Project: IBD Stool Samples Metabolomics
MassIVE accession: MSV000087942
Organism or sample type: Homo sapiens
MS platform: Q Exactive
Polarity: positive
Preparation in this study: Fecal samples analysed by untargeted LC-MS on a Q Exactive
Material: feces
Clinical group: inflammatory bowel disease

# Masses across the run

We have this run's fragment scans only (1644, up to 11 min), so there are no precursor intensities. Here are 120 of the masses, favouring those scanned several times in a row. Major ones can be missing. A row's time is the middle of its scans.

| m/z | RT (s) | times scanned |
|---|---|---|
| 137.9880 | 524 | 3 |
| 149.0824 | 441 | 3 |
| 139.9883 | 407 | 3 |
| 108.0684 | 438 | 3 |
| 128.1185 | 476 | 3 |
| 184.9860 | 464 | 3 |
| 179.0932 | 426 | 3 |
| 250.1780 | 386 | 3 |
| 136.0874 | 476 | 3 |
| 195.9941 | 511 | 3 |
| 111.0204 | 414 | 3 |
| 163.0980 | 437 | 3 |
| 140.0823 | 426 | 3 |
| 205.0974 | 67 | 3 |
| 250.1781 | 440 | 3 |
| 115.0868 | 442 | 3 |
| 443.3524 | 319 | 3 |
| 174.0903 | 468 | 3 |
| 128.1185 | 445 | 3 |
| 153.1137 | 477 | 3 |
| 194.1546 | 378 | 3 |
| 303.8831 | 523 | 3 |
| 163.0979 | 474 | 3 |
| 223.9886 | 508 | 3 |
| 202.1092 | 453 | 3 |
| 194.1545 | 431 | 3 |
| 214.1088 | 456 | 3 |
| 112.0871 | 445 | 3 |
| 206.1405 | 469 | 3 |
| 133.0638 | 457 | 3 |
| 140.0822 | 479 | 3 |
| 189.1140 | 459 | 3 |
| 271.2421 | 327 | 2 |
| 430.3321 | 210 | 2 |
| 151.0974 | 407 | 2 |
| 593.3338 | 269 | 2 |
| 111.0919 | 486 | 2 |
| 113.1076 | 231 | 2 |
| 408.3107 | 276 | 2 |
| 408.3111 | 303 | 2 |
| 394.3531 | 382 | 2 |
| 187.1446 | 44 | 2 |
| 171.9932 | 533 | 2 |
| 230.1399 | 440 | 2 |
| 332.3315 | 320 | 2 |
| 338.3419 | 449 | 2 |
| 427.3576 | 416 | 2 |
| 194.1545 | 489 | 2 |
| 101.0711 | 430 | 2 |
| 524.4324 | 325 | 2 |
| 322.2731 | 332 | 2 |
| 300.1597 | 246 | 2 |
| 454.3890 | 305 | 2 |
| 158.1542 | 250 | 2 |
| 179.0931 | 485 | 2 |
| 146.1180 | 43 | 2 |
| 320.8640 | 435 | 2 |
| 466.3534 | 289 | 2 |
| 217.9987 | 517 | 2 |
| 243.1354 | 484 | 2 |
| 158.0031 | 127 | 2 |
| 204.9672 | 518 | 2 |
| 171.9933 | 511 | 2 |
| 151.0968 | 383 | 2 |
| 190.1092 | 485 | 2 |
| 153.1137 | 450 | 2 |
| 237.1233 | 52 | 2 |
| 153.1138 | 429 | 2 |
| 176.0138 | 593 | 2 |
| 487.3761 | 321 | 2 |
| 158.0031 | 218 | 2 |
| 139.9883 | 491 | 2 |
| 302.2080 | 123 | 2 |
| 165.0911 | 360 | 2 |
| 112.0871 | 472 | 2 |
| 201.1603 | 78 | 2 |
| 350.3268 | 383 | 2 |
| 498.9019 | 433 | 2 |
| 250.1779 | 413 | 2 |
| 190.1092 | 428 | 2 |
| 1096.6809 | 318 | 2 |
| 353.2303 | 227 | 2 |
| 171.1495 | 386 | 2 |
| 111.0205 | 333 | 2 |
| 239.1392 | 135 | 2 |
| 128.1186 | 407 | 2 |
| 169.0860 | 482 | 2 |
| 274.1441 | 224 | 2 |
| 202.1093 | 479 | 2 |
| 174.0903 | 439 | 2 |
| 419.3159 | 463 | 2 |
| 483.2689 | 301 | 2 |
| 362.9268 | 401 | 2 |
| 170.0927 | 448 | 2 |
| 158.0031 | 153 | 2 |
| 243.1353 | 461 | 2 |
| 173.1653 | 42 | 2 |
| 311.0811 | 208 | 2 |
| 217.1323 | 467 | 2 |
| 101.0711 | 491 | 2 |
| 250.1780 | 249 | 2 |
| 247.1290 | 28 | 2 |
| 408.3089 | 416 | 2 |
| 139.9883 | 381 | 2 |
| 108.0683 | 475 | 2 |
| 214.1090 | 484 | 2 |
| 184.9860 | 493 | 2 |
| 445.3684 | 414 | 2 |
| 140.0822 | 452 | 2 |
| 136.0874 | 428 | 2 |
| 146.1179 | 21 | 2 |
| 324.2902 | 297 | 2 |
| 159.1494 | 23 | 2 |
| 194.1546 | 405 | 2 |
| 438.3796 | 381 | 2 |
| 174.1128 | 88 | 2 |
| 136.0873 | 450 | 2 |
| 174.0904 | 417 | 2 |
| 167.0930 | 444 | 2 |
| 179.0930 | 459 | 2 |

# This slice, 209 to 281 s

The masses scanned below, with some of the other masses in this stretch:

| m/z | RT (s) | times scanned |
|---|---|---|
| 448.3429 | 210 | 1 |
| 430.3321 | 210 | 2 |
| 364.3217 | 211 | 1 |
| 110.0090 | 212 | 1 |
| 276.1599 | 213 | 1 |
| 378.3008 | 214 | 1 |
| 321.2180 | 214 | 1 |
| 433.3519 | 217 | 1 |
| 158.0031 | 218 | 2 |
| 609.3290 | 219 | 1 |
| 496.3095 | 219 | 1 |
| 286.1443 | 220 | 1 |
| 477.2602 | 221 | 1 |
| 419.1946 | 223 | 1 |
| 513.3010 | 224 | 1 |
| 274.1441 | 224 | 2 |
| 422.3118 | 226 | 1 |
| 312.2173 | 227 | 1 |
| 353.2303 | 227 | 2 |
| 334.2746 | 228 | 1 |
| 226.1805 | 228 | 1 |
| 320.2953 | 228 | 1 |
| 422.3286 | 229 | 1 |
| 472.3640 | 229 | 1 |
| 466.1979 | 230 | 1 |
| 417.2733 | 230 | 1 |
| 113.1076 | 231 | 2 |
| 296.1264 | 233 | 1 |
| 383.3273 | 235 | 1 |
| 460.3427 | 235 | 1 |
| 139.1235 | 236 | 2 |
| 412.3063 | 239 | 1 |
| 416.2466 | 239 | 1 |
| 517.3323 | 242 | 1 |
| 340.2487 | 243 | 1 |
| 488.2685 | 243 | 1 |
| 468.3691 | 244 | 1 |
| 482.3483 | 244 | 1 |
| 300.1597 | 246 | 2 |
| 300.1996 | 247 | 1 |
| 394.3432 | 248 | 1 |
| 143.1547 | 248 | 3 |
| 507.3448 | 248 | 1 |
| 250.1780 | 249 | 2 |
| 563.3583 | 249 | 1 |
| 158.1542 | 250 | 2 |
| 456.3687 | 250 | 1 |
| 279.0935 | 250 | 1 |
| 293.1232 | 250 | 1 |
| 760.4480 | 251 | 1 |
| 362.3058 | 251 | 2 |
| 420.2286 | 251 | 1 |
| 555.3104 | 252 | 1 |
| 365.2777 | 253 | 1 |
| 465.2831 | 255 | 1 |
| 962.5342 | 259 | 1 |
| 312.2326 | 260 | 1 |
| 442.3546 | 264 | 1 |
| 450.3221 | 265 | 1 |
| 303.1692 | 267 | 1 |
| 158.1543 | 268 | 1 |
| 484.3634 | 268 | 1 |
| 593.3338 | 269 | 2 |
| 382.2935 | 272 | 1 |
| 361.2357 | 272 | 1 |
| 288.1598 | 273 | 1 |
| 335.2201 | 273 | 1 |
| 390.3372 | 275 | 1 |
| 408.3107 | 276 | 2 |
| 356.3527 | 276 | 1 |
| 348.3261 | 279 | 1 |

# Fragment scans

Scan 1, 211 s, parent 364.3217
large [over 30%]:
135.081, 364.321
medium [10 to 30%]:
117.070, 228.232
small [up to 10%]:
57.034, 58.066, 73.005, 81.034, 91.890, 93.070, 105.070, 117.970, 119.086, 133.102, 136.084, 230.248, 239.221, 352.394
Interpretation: Likely formula C23H42NO2 ([M]+, ion C23H42NO2+). Likely class: Benzene and substituted derivatives.
Peak assignments: 57.034: C3H5O+; 58.066: C3H8N+; 105.070: C8H9+; 117.070: C9H9+; 119.086: C9H11+; 135.081: C9H11O+; 228.232: C14H30NO+; 230.248: C14H32NO+; 364.321: precursor

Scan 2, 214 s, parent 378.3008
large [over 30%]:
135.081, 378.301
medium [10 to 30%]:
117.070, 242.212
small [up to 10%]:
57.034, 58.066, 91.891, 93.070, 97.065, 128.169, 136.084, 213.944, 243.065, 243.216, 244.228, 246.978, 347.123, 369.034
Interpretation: Likely formula C23H40NO3 ([M]+, ion C23H40NO3+).
Peak assignments: 57.034: C3H5O+; 58.066: C3H8N+; 93.070: C7H9+; 97.065: C6H9O+; 117.070: C9H9+; 135.081: C9H11O+; 242.212: C14H28NO2+; 244.228: C14H30NO2+; 378.301: precursor

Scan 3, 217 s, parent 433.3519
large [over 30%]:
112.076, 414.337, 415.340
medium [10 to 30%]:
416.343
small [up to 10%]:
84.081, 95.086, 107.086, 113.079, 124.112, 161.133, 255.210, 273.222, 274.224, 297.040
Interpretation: Likely formula C27H45NO3 ([M+H]+, ion C27H46NO3+). The selected precursor is its M+1 isotope peak.

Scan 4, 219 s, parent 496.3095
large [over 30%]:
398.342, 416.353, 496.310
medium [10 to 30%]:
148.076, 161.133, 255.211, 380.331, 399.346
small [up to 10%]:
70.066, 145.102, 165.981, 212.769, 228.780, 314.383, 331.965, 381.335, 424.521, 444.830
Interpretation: Likely formula C27H45NO5S ([M+H]+, ion C27H46NO5S+). Likely class: Steroids and steroid derivatives.
Peak assignments: 70.066: C4H8N+; 145.102: C11H13+; 148.076: C9H10NO+; 161.133: C12H17+; 165.981: C3H4NO5S+; 255.211: C19H27+; 398.342: C27H44NO+ (loss of H2O4S); 416.353: C27H46NO2+ (loss of SO3); 496.310: precursor
Structure candidates for C27H45NO5S [M+H]+, most likely first: CC1CCC2(NC1)OC1CC3C4CCC5CC(OS(=O)(=O)O)CCC5(C)C4CCC3(C)C1C2C (in silico) (0.19); other (0.81)

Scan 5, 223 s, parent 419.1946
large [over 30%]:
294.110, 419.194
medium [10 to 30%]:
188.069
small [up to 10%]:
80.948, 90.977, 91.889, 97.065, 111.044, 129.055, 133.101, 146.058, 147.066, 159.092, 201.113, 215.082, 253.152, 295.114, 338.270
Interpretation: Ion formula C23H28N2NaO4+; adduct and structure open. This ion alone may not settle the call.
Peak assignments: 97.065: C6H9O+; 111.044: C6H7O2+; 129.055: C6H9O3+; 133.101: C10H13+; 146.058: C7H9NNaO+; 147.066: C6H11O4+; 159.092: C10H11N2+; 188.069: C9H11NNaO2+; 201.113: C10H17O4+; 215.082: C12H11N2O2+; 253.152: C11H22N2NaO3+; 294.110: C16H17NNaO3+; 419.194: precursor

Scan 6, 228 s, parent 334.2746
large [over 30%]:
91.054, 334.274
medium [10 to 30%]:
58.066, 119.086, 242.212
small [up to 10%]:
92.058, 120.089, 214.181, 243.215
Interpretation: Ion formula C21H36NO2+; adduct and structure open.
Peak assignments: 58.066: C3H8N+; 91.054: C7H7+; 119.086: C9H11+; 242.212: C14H28NO2+ (loss of C7H8); 334.274: precursor

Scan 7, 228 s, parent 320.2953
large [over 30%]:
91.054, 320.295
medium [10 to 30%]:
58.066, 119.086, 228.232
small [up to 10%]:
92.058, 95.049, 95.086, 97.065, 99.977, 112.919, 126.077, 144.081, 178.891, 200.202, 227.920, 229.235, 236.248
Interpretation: Likely formula C21H38NO ([M]+, ion C21H38NO+). Likely class: Benzene and substituted derivatives.
Peak assignments: 58.066: C3H8N+; 91.054: C7H7+; 95.049: C6H7O+; 95.086: C7H11+; 97.065: C6H9O+; 119.086: C9H11+; 200.202: C12H26NO+; 228.232: C14H30NO+ (loss of C7H8); 320.295: precursor
Structure candidates for C21H38NO [M]+, most likely first: benzyl-(12-hydroxydodecyl)-dimethylazanium, C[N+](C)(CCCCCCCCCCCCO)Cc1ccccc1 (0.49); benzyl-(11-hydroxydodecyl)-dimethylazanium, CC(O)CCCCCCCCCC[N+](C)(C)Cc1ccccc1 (0.08); benzyl-(2-hydroxydodecyl)-dimethylazanium, CCCCCCCCCCC(O)C[N+](C)(C)Cc1ccccc1 (0.05); other (0.38)

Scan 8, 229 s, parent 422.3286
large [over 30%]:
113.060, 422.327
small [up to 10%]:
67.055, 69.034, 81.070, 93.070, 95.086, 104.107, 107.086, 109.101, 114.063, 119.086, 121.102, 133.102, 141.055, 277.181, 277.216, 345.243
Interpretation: Ion formula C25H44NO4+; adduct and structure open. Likely class: Prenol lipids.
Peak assignments: 81.070: C6H9+; 95.086: C7H11+; 113.060: C6H9O2+; 119.086: C9H11+; 121.102: C9H13+; 141.055: C7H9O3+; 345.243: C22H33O3+; 422.327: precursor

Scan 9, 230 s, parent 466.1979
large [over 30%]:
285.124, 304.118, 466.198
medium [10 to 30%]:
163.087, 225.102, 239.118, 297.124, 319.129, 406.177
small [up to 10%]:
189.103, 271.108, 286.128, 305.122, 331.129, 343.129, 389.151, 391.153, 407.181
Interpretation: Likely formula C25H27N3O6 ([M+H]+, ion C25H28N3O6+). Likely class: Tetrapyrroles and derivatives.
Peak assignments: 163.087: C9H11N2O+; 189.103: C11H13N2O+; 225.102: C14H13N2O+; 239.118: C15H15N2O+; 271.108: C15H15N2O3+; 285.124: C16H17N2O3+; 297.124: C17H17N2O3+; 304.118: C16H18NO5+; 319.129: C16H19N2O5+; 331.129: C17H19N2O5+; 343.129: C18H19N2O5+; 389.151: C23H21N2O4+ (loss of C2H7NO2); 406.177: C23H24N3O4+ (loss of C2H4O2); 466.198: precursor
Structure candidates for C25H27N3O6 [M+H]+, most likely first: Uroerythrin, C=CC1=C(C)C(=O)N=C1C=c1[nH]c(=Cc2[nH]c(O)c(C)c2CCC(=O)O)c(CCC(=O)O)c1C (0.29); C=CC1=C(C)C(=Cc2[nH]c(C=C3NC(=O)C(C)=C3CCC(=O)O)c(CCC(=O)O)c2C)NC1=O (0.25); other (0.46)

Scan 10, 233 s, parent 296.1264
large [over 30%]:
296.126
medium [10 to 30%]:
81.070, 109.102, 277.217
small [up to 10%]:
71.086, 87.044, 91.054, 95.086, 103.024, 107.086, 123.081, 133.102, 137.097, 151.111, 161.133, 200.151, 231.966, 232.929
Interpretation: Best ion formula, uncertain: C16H17F3NO+. Likely class: Benzene and substituted derivatives. A better scan would help confirm this.
Peak assignments: 71.086: C5H11+; 81.070: C6H9+; 91.054: C7H7+; 95.086: C7H11+; 107.086: C8H11+; 109.102: C8H13+; 123.081: C8H11O+; 137.097: C9H13O+; 151.111: C10H15O+; 161.133: C12H17+; 296.126: precursor

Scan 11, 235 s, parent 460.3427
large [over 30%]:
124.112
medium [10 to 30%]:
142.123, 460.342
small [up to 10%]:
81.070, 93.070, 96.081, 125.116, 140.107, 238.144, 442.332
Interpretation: Ion formula C28H46NO4+; adduct and structure open.
Peak assignments: 93.070: C7H9+; 96.081: C6H10N+; 124.112: C8H14N+; 142.123: C8H16NO+; 238.144: C13H20NO3+; 460.342: precursor

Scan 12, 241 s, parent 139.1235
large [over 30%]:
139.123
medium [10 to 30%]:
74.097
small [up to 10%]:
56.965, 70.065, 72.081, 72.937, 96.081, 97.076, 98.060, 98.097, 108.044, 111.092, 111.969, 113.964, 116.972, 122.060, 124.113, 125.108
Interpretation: Best ion formula, uncertain: C8H15N2+. This spectrum alone may not be enough to confirm it.
Peak assignments: 70.065: C4H8N+ (loss of C4H7N); 72.081: C4H10N+ (loss of C4H5N); 74.097: C4H12N+ (loss of C4H3N); 96.081: C6H10N+ (loss of C2H5N); 97.076: C5H9N2+ (loss of C3H6); 98.097: C6H12N+ (loss of C2H3N); 111.092: C6H11N2+ (loss of C2H4); 125.108: C7H13N2+ (loss of CH2); 139.123: precursor

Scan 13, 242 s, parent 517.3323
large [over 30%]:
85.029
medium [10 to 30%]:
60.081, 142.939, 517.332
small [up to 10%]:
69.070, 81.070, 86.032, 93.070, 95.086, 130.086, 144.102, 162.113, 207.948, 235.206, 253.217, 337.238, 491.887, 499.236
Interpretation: Tentative formulas, best first: C26H49N2O6S+, score 0.09. Low-mass fragments fit 162.113 C7H16NO3+, 144.102 C7H14NO2+, 130.086 C6H12NO2+, 95.086 C7H11+, 93.070 C7H9+, 85.029 C4H5O2+, 69.070 C5H9+, 60.081 C3H10N+. Often a marker: 85.029 (the acylcarnitine marker); isomers are possible.

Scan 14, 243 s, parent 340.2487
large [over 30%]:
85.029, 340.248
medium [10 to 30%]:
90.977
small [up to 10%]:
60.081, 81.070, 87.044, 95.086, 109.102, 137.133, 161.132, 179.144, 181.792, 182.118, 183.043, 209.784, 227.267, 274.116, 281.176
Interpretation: [M+H]+ of CAR 12:2, C19H33NO4 (rule-based lipid annotation).
Peak assignments: 60.081: C3H10N+; 81.070: C6H9+; 85.029: C4H5O2+; 87.044: C4H7O2+; 95.086: C7H11+; 109.102: C8H13+; 137.133: C10H17+; 161.132: C12H17+; 179.144: C12H19O+; 182.118: C10H16NO2+; 281.176: C16H25O4+ (loss of C3H9N); 340.248: precursor

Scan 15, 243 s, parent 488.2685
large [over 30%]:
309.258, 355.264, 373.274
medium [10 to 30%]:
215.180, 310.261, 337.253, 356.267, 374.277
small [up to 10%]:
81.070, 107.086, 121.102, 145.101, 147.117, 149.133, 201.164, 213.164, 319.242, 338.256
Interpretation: Likely formula C24H38O7S ([M+NH4]+, ion C24H42NO7S+).

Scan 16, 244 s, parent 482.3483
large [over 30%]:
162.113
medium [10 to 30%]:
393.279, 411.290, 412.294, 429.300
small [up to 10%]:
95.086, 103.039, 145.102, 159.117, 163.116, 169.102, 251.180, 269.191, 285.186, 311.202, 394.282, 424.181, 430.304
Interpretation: Ion formula C27H48NO6+; adduct and structure open. Likely class: Steroids and steroid derivatives.
Peak assignments: 95.086: C7H11+; 145.102: C11H13+; 159.117: C12H15+; 162.113: C7H16NO3+; 169.102: C13H13+; 251.180: C19H23+; 393.279: C27H37O2+; 411.290: C27H39O3+; 429.300: C27H41O4+ (loss of 2 H2O + NH3)

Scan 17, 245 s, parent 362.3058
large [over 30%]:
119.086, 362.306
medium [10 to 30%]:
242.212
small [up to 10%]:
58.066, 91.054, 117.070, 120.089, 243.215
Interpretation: Ion formula C23H40NO2+; adduct and structure open.
Peak assignments: 58.066: C3H8N+; 119.086: C9H11+; 242.212: C14H28NO2+; 362.306: precursor

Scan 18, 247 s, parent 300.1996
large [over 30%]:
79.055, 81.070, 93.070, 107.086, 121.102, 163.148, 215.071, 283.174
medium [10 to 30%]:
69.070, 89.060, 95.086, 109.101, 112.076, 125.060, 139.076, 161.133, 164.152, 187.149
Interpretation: Best ion formula, uncertain: C16H30NO2S+.
Peak assignments: 69.070: C5H9+; 79.055: C6H7+; 81.070: C6H9+; 93.070: C7H9+; 95.086: C7H11+; 107.086: C8H11+; 109.101: C8H13+; 112.076: C6H10NO+; 121.102: C9H13+; 125.060: C7H9O2+; 139.076: C8H11O2+; 161.133: C12H17+; 163.148: C12H19+; 187.149: C14H19+; 283.174: C16H27O2S+ (loss of NH3)

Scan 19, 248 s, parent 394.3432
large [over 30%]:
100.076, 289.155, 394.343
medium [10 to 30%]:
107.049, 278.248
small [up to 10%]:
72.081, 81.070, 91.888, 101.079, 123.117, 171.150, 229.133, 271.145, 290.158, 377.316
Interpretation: Likely formula C23H43N3O2 ([M+H]+, ion C23H44N3O2+).
Peak assignments: 72.081: C4H10N+; 100.076: C5H10NO+; 107.049: C7H7O+; 278.248: C18H32NO+; 394.343: precursor
Structure candidates for C23H43N3O2 [M+H]+, most likely first: CCCCCC=CCC=CCCCC(=O)NCCCCNCCCNC(C)=O (in silico) (0.14); other (0.86)

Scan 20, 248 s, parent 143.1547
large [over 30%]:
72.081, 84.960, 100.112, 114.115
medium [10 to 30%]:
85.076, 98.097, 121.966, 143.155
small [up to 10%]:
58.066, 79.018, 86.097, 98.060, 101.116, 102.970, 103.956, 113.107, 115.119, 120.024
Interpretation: Likely formula C8H18N2 ([M+H]+, ion C8H19N2+).
Peak assignments: 72.081: C4H10N+ (loss of C4H9N); 85.076: C4H9N2+ (loss of C4H10); 86.097: C5H12N+ (loss of C3H7N); 98.097: C6H12N+ (loss of C2H7N); 100.112: C6H14N+ (loss of C2H5N); 113.107: C6H13N2+ (loss of C2H6); 143.155: precursor

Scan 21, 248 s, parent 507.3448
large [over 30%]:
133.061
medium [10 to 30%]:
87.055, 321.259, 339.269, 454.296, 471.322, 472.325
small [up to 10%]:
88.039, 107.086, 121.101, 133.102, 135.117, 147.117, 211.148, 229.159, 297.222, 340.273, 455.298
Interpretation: Asn-UDCA, CC(CCC(=O)NC(CC(N)=O)C(=O)O)C1CCC2C3C(O)CC4CC(O)CCC4(C)C3CCC12C or a close isomer (C28H46N2O6, [M+H]+). Likely class: Steroids and steroid derivatives.
Peak assignments: 87.055: C3H7N2O+; 88.039: C3H6NO2+; 107.086: C8H11+; 121.101: C9H13+; 133.061: C4H9N2O3+; 133.102: C10H13+; 135.117: C10H15+; 147.117: C11H15+; 211.148: C16H19+; 229.159: C16H21O+; 297.222: C21H29O+; 339.269: C24H35O+; 454.296: C28H40NO4+ (loss of 2 H2O + NH3); 471.322: C28H43N2O4+ (loss of 2 H2O)

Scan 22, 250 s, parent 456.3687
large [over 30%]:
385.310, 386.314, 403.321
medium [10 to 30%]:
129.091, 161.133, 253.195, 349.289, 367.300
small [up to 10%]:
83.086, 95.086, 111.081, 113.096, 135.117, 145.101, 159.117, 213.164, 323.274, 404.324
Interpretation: Tentatively CC(O)C(O)CCC(C)C1CCC2C3C(O)CC4CC(O)CCC4(C)C3CC(O)C12C or a related isomer (C26H46O5, [M+NH4]+). Likely class: Steroids and steroid derivatives.
Peak assignments: 83.086: C6H11+; 95.086: C7H11+; 111.081: C7H11O+; 113.096: C7H13O+; 129.091: C7H13O2+; 135.117: C10H15+; 145.101: C11H13+; 159.117: C12H15+; 161.133: C12H17+; 213.164: C16H21+; 323.274: C24H35+; 367.300: C26H39O+; 385.310: C26H41O2+; 403.321: C26H43O3+ (loss of 2 H2O + NH3)
Structure candidates for C26H46O5 [M+NH4]+, most likely first: CC(O)C(O)CCC(C)C1CCC2C3C(O)CC4CC(O)CCC4(C)C3CC(O)C12C (0.22); CC(CCC(O)CCO)C1CCC2C3C(O)CC4CC(O)CCC4(C)C3CC(O)C12C (0.13); other (0.65)

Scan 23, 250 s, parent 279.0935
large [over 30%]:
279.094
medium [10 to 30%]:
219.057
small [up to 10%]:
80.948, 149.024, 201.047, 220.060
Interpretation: Best ion formula, uncertain: C18H16OP+.

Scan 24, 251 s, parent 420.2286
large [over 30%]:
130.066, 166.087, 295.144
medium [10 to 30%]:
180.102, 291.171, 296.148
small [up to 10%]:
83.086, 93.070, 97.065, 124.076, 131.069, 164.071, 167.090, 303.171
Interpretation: Best ion formula, uncertain: C25H30N3O3+.
Peak assignments: 130.066: C9H8N+; 166.087: C9H12NO2+; 180.102: C10H14NO2+; 291.171: C16H23N2O3+; 295.144: C18H19N2O2+; 303.171: C17H23N2O3+

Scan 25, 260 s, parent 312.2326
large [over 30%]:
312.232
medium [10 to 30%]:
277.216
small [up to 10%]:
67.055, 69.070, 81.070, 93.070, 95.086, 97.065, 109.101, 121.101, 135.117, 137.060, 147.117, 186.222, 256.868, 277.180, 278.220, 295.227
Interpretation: Best ion formula, uncertain: C21H30NO+.

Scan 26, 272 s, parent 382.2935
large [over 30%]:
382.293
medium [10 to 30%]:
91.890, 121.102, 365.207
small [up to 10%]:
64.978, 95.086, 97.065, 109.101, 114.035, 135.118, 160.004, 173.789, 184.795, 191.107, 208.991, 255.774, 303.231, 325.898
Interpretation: Ion formula C20H41NNaO4+; adduct and structure open. This ion alone may not settle the call.

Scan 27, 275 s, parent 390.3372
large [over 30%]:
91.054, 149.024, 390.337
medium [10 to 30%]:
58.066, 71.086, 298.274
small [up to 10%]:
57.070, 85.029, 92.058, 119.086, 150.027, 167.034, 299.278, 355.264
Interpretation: Likely formula C25H44NO2 ([M]+, ion C25H44NO2+). Likely class: Benzene and substituted derivatives.
Peak assignments: 57.070: C4H9+; 58.066: C3H8N+; 71.086: C5H11+; 85.029: C4H5O2+; 91.054: C7H7+; 298.274: C18H36NO2+ (loss of C7H8); 390.337: precursor
Structure candidates for C25H44NO2 [M]+, most likely first: C[N+](C)(CCCCCCCCCCCCCCCC(=O)O)Cc1ccccc1 (in silico) (0.17); COC(=O)CCCCCCCCCCCCCC[N+](C)(C)Cc1ccccc1 (in silico) (0.04); other (0.79)

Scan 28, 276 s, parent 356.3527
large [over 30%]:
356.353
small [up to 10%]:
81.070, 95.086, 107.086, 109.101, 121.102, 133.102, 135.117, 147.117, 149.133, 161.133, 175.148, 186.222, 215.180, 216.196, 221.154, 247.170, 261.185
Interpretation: Best ion formula, uncertain: C22H46NO2+.
Peak assignments: 81.070: C6H9+; 95.086: C7H11+; 107.086: C8H11+; 109.101: C8H13+; 121.102: C9H13+; 133.102: C10H13+; 135.117: C10H15+; 147.117: C11H15+; 149.133: C11H17+; 161.133: C12H17+; 175.148: C13H19+; 186.222: C12H28N+; 216.196: C12H26NO2+; 356.353: precursor

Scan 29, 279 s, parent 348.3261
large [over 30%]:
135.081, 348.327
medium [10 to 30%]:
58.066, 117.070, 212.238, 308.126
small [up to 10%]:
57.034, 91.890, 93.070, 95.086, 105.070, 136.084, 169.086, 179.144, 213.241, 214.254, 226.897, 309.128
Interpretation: [M]+ of C23H42NO; probably CCCCCCCCCCCC[N+](C)(C)C(C)C(O)c1ccccc1 or a near isomer. Likely class: Benzene and substituted derivatives.
Peak assignments: 57.034: C3H5O+; 58.066: C3H8N+; 93.070: C7H9+; 105.070: C8H9+; 117.070: C9H9+; 135.081: C9H11O+; 212.238: C14H30N+; 214.254: C14H32N+; 348.327: precursor

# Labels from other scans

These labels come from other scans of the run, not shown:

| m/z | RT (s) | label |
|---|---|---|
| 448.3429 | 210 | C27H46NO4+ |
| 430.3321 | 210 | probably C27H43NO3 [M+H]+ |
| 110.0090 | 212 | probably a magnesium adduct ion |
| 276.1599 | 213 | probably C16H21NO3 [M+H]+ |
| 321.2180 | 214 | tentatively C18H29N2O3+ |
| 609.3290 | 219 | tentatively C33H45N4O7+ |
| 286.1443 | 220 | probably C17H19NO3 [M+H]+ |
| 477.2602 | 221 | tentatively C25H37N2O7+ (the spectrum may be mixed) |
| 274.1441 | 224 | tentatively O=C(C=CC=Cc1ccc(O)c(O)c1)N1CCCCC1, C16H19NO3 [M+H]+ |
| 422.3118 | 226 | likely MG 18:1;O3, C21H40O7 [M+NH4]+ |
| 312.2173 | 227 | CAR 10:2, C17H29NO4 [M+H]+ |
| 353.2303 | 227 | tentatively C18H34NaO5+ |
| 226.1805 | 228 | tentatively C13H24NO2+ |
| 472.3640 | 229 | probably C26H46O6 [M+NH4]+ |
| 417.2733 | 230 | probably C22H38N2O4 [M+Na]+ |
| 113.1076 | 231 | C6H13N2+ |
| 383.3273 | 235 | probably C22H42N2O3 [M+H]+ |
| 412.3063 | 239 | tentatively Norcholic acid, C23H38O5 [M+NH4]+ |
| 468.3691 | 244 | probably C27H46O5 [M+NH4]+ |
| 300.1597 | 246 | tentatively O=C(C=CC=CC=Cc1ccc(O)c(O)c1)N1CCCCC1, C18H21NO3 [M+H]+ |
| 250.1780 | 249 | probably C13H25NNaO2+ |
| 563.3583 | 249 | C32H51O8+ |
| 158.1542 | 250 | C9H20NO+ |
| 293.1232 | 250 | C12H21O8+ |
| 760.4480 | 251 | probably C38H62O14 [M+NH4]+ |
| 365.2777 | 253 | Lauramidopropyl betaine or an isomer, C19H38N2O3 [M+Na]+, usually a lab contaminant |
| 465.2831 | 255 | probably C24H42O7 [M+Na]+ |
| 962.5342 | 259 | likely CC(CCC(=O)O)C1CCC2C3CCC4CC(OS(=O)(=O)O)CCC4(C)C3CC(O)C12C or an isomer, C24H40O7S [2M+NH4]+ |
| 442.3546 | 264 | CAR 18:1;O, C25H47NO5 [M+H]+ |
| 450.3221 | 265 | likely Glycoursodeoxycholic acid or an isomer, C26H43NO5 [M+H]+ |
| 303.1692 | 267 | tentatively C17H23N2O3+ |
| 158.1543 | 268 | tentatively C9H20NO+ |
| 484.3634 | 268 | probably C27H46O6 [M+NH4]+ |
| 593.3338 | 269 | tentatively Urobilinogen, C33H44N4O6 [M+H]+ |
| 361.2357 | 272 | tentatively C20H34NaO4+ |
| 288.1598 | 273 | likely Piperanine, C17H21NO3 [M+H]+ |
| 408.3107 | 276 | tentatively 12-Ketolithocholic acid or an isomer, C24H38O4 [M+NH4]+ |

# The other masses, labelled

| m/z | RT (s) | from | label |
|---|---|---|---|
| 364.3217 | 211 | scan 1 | probably C23H42NO2 [M]+ |
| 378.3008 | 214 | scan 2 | probably C23H40NO3 [M]+ |
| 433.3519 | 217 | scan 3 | perhaps an isotope peak of C27H46NO3+ |
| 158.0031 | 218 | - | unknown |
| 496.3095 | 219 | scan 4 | probably C27H45NO5S [M+H]+ |
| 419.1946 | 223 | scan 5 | probably C23H28N2NaO4+ |
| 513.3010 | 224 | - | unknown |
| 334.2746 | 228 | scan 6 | C21H36NO2+ |
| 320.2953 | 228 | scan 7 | probably C21H38NO [M]+ |
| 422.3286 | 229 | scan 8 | C25H44NO4+ |
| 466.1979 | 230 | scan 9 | probably C25H27N3O6 [M+H]+ |
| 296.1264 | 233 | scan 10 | tentatively C16H17F3NO+ |
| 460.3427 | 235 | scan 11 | C28H46NO4+ |
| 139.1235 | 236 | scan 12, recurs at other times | tentatively C8H15N2+ (perhaps background, or a peak's tail) |
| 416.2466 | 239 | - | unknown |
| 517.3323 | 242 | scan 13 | unknown |
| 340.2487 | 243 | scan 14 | CAR 12:2, C19H33NO4 [M+H]+ |
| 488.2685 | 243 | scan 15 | probably C24H38O7S [M+NH4]+ |
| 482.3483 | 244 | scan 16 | C27H48NO6+ |
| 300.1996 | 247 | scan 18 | tentatively C16H30NO2S+ |
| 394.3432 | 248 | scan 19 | probably C23H43N3O2 [M+H]+ |
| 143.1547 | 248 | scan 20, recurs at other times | probably C8H18N2 [M+H]+ (perhaps background, or a peak's tail) |
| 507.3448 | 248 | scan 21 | Asn-UDCA or an isomer, C28H46N2O6 [M+H]+ |
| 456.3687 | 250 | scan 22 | tentatively CC(O)C(O)CCC(C)C1CCC2C3C(O)CC4CC(O)CCC4(C)C3CC(O)C12C or an isomer, C26H46O5 [M+NH4]+ |
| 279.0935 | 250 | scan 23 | tentatively C18H16OP+ |
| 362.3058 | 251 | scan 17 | C23H40NO2+ |
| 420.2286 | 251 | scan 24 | tentatively C25H30N3O3+ |
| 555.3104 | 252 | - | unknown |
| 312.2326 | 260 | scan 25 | tentatively C21H30NO+ |
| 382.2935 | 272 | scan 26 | probably C20H41NNaO4+ |
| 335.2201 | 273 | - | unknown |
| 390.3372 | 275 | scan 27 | probably C25H44NO2 [M]+ |
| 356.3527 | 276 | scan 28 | tentatively C22H46NO2+ |
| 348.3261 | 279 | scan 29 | likely CCCCCCCCCCCC[N+](C)(C)C(C)C(O)c1ccccc1 or an isomer, C23H42NO [M]+, usually a lab contaminant |